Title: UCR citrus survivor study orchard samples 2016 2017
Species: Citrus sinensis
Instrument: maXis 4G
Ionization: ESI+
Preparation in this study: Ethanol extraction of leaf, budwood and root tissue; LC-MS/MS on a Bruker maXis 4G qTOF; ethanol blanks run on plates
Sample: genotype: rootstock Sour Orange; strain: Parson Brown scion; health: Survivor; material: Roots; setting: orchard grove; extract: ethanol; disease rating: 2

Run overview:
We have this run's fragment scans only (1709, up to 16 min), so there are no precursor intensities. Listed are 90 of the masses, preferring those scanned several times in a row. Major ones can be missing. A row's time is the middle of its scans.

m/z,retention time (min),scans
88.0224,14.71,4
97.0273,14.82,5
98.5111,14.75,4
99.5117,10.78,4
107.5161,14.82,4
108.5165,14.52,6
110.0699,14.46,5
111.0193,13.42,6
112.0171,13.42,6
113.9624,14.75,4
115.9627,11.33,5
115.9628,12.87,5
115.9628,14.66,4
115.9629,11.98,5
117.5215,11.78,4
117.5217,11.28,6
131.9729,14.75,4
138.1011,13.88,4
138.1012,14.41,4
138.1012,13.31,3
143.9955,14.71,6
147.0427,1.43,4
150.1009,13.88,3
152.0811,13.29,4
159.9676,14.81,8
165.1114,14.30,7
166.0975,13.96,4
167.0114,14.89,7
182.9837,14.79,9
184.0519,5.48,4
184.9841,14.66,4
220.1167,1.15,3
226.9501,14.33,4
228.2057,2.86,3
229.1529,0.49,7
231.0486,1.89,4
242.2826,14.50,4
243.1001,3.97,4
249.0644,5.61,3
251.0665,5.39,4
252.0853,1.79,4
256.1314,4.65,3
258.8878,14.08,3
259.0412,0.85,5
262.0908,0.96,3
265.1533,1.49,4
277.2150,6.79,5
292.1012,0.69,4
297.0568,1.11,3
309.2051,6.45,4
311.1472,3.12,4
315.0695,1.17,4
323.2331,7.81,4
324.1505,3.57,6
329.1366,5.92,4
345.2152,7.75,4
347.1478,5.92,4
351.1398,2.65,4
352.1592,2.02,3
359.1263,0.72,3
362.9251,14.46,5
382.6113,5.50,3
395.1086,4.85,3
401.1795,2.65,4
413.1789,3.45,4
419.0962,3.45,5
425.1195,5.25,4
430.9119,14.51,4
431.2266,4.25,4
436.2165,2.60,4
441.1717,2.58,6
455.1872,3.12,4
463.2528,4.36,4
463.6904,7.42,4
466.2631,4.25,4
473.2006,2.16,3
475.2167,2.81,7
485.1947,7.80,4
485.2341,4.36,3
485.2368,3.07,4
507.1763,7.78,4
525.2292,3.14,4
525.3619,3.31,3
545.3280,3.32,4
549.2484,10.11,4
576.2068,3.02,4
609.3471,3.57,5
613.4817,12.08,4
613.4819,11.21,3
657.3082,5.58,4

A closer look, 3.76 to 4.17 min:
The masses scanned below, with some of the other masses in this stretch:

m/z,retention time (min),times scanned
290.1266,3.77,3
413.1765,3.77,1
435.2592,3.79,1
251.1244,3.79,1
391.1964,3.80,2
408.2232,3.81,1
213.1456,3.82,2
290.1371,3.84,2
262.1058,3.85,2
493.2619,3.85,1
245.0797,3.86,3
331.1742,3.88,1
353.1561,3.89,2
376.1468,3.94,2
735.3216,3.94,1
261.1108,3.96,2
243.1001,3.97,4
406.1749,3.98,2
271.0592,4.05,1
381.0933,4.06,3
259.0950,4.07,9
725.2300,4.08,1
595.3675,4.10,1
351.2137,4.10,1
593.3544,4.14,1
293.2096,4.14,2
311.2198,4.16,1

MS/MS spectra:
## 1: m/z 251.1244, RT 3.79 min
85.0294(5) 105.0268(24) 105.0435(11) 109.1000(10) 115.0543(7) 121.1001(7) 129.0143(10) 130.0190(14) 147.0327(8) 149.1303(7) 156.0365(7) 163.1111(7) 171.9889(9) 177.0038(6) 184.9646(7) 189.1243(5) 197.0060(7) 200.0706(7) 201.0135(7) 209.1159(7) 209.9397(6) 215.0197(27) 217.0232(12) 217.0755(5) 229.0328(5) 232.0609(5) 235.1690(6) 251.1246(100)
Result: Fragments with one fitting formula: 121.1001 C9H13+, 109.1000 C8H13+, 105.0435 C6H5N2+.

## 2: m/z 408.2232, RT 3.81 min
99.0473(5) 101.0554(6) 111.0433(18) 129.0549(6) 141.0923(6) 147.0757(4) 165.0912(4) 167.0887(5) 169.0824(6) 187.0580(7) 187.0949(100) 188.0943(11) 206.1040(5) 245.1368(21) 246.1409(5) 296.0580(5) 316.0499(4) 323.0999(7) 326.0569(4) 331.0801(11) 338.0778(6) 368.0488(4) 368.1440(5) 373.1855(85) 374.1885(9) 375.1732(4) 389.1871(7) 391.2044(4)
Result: Mass differences fit H2O + NH3 to 373.1855. Fragments with one fitting formula: 111.0433 C6H7O2+.

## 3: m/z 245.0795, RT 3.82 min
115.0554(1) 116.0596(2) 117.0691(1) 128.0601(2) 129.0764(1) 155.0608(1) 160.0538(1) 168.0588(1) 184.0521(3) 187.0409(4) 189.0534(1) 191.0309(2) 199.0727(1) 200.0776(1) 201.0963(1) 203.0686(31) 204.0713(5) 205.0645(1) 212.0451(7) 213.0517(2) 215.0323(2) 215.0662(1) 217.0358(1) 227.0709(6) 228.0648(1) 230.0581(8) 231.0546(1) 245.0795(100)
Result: The ion is C14H13O4+. This scan alone may not settle the call. Estimated probability 0.97.
Fragment ions: 203.0686 = C12H11O3+; 212.0451 = C13H8O3+•; 215.0323 = C12H7O4+; 245.0795 = C14H13O4+ precursor
Structure candidates for C14H12O4 [M+H]+, most likely first: Suberenone, COc1cc2oc(=O)ccc2cc1C=CC(C)=O: 16%; 7-methoxy-8-[(E)-3-oxobut-1-enyl]chromen-2-one, COc1ccc2ccc(=O)oc2c1C=CC(C)=O: 8%; none of these: 76%

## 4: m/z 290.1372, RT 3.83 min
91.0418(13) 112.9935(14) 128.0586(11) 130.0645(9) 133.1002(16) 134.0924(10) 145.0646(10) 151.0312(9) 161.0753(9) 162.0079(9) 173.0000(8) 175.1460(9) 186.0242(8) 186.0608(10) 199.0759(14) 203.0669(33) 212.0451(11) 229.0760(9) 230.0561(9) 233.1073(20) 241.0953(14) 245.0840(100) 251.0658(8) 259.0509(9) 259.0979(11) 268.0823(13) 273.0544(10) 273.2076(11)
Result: Ion formula probably C16H20NO4+. This scan alone may not settle the call. Much of the strong signal is not assigned to this ion.

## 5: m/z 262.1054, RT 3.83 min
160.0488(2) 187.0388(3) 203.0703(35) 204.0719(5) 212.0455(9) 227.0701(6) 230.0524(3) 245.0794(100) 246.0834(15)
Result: Ion formula probably C14H16NO4+. Another ion of the same compound would help confirm this. Estimated probability 0.80.
Fragment ions: 245.0794 = C14H13O4+

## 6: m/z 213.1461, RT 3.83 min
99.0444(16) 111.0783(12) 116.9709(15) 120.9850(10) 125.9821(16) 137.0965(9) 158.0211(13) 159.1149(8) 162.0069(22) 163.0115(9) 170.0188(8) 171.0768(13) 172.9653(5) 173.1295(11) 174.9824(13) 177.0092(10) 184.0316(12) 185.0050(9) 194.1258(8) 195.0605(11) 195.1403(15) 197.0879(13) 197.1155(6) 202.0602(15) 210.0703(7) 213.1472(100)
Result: Mass differences fit 3 H2O to 159.1149.

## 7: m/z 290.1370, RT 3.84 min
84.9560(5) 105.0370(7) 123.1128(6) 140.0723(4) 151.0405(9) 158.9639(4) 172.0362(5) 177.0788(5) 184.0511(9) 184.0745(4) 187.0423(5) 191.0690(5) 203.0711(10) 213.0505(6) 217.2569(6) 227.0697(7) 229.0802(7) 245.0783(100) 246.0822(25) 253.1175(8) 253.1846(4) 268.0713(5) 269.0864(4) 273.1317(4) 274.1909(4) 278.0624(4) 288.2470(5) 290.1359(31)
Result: Ion C16H20NO4+, likely [M+H]+ of C16H19NO4; structure open. Estimated probability 0.74.
Fragment ions: 191.0690 = C11H11O3+; 203.0711 = C15H9N+•; 245.0783 = C14H13O4+; 290.1359 = C16H20NO4+ precursor

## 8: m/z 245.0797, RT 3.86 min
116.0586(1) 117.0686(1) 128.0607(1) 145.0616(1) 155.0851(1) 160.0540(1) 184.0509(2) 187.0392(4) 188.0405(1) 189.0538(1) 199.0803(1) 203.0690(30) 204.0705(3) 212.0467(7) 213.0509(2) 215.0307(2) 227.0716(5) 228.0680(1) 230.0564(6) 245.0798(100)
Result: The ion is C14H13O4+. This scan alone may not settle the call. Estimated probability 0.97.
Fragment ions: 203.0690 = C12H11O3+; 230.0564 = C13H10O4+•; 245.0798 = C14H13O4+ precursor
Structure candidates for C14H12O4 [M+H]+, most likely first: Suberenone, COc1cc2oc(=O)ccc2cc1C=CC(C)=O: 16%; 7-methoxy-8-[(E)-3-oxobut-1-enyl]chromen-2-one, COc1ccc2ccc(=O)oc2c1C=CC(C)=O: 8%; none of these: 76%

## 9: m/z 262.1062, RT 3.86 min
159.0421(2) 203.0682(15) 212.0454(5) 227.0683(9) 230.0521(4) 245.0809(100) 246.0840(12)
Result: Ion formula probably C14H16NO4+. Another ion of the same compound would help confirm this.

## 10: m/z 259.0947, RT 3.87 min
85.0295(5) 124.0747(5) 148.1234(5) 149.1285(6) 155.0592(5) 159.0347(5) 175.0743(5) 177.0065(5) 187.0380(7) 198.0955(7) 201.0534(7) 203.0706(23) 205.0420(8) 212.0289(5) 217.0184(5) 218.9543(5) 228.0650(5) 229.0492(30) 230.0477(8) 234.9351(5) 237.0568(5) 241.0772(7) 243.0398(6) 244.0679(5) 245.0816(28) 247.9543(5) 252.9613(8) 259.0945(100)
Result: Ion formula probably C15H15O4+.

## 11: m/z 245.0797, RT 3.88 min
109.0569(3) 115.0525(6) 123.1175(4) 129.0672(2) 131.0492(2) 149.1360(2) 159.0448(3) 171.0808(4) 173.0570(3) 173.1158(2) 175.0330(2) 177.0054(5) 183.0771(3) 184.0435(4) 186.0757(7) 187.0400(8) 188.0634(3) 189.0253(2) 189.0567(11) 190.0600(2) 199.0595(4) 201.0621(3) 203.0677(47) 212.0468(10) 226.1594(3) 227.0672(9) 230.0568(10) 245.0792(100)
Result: The ion is C14H13O4+.

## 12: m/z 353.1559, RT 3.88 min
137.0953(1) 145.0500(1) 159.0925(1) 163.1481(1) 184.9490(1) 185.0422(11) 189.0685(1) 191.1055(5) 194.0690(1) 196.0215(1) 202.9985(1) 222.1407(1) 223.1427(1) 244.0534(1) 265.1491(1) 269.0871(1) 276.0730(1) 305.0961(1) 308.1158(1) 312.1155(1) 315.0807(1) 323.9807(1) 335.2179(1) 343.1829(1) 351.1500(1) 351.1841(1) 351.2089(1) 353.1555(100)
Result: Ion formula probably C16H26NaO7+. Another ion of the same compound would help confirm this. Estimated probability 0.71.
Fragment ions: 137.0953 = C9H13O+; 185.0422 = C8H9O5+; 189.0685 = C15H9+; 191.1055 = C12H15O2+; 353.1555 = C16H26NaO7+ precursor

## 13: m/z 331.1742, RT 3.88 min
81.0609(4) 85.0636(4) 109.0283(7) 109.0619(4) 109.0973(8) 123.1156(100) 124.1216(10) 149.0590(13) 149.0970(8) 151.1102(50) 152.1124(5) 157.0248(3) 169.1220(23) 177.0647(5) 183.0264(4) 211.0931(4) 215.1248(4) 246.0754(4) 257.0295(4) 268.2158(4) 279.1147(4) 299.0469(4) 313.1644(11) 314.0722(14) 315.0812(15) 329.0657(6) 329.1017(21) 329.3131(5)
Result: Ion C16H27O7+, likely [M+H]+ of C16H26O7; structure open. This scan alone may not settle the call. Estimated probability 0.78.
Fragment ions: 85.0636 = C5H9O+; 109.0283 = C6H5O2+; 123.1156 = C9H15+; 149.0590 = C9H9O2+; 151.1102 = C10H15O+
Structure candidates for C16H26O7 [M+H]+, most likely first: Picrocrocin, CC1=C(C=O)C(C)(C)CC(OC2OC(CO)C(O)C(O)C2O)C1: 14%; Schizonepetoside C, CC(COC1OC(CO)C(O)C(O)C1O)=C1CCC(C)CC1=O: 6%; CC1=CC(=O)CC(C)(C)C1COCC1OC(O)C(O)C(O)C1O: 5%; none of these: 75%

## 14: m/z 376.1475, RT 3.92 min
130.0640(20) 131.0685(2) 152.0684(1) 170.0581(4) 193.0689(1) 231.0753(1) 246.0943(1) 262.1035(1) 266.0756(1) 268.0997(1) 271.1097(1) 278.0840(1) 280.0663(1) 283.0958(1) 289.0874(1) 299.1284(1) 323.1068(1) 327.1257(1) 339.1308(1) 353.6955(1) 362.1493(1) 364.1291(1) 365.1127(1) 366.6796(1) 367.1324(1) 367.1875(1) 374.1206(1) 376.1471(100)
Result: Ion C18H22N3O6+, likely [M+H]+ of C18H21N3O6; structure open. This scan alone may not settle the call. Estimated probability 0.76.
Fragment ions: 130.0640 = C9H8N+; 170.0581 = C11H8NO+; 376.1471 = C18H22N3O6+ precursor
Structure candidates for C18H21N3O6 [M+H]+, most likely first: CC(NC(=O)CCC(NC(=O)Cc1c[nH]c2ccccc12)C(=O)O)C(=O)O (in silico): 8%; CCOC(=O)C(NC(=O)C(Cc1c[nH]c2ccccc12)=NO)C(=O)OCC: 3%; none of these: 89%

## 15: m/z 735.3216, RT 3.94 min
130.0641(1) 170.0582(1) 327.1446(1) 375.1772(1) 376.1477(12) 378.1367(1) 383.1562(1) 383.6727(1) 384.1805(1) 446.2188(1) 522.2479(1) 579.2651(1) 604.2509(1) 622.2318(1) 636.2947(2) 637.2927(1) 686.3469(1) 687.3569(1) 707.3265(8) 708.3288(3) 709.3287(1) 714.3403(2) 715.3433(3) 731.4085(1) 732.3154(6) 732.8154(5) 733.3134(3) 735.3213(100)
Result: Mass differences fit CO to 707.3265. Fragments with one fitting formula: 130.0641 C9H8N+.

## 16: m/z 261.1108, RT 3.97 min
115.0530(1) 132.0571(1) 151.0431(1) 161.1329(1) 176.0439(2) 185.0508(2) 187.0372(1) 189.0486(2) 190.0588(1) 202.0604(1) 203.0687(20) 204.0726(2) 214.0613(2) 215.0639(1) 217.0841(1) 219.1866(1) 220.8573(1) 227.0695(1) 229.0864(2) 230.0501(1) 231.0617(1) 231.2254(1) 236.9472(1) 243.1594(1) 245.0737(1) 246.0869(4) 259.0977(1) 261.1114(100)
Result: The ion is C15H17O4+. Estimated probability 0.96.
Fragment ions: 115.0530 = C9H7+; 187.0372 = C11H7O3+; 203.0687 = C12H11O3+; 217.0841 = C13H13O3+; 246.0869 = C14H14O4+•; 261.1114 = C15H17O4+ precursor

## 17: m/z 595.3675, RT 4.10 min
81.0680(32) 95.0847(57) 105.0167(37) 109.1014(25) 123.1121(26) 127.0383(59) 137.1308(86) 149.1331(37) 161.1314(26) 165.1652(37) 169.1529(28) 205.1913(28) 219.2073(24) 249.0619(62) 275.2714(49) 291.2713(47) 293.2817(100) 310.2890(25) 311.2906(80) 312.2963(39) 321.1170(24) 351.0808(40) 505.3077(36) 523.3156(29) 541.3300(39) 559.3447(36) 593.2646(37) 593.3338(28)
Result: Mass differences fit 2 H2O to 559.3447. Fragments with one fitting formula: 161.1314 C12H17+, 137.1308 C10H17+, 127.0383 C6H7O3+, 105.0167 C3H5O4+, 95.0847 C7H11+.

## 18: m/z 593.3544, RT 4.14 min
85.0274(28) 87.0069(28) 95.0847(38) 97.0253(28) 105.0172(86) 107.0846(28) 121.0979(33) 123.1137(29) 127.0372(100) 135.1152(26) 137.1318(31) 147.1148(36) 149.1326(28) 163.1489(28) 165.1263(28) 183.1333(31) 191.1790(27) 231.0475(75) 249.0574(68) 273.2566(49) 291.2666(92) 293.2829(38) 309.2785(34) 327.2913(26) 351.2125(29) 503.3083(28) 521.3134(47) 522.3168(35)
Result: Fragments with one fitting formula: 165.1263 C11H17O+, 137.1318 C10H17+, 135.1152 C10H15+, 107.0846 C8H11+, 105.0172 C3H5O4+, 95.0847 C7H11+, 87.0069 C3H3O3+, 85.0274 C4H5O2+.

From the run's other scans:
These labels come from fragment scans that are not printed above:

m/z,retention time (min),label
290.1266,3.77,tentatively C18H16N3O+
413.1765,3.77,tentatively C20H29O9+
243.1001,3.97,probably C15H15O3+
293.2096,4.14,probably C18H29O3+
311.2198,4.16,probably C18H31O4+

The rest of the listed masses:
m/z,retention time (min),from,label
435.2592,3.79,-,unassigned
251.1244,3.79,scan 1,unassigned
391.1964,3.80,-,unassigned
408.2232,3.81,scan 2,unassigned
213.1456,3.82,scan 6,unassigned
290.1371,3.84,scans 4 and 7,probably C16H19NO4 [M+H]+
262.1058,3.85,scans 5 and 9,tentatively C14H16NO4+
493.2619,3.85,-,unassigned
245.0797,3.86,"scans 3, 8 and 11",probably C14H13O4+
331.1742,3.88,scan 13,probably C16H26O7 [M+H]+
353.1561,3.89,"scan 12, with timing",probably [M+Na]+ of the molecule that gives 331.1742 (C16H26O7)
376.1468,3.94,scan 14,probably C18H21N3O6 [M+H]+
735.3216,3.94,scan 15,unassigned
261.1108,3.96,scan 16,C15H17O4+
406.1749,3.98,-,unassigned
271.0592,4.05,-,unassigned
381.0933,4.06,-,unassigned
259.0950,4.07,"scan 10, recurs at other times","tentatively C15H15O4+ (perhaps background, or a peak's tail)"
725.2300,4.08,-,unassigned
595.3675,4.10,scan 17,unassigned
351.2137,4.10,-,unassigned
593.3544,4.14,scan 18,unassigned

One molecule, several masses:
- At 3.88 min, 2 masses probably come from one molecule, C16H26O7: 331.1742 [M+H]+ and 353.1561 [M+Na]+.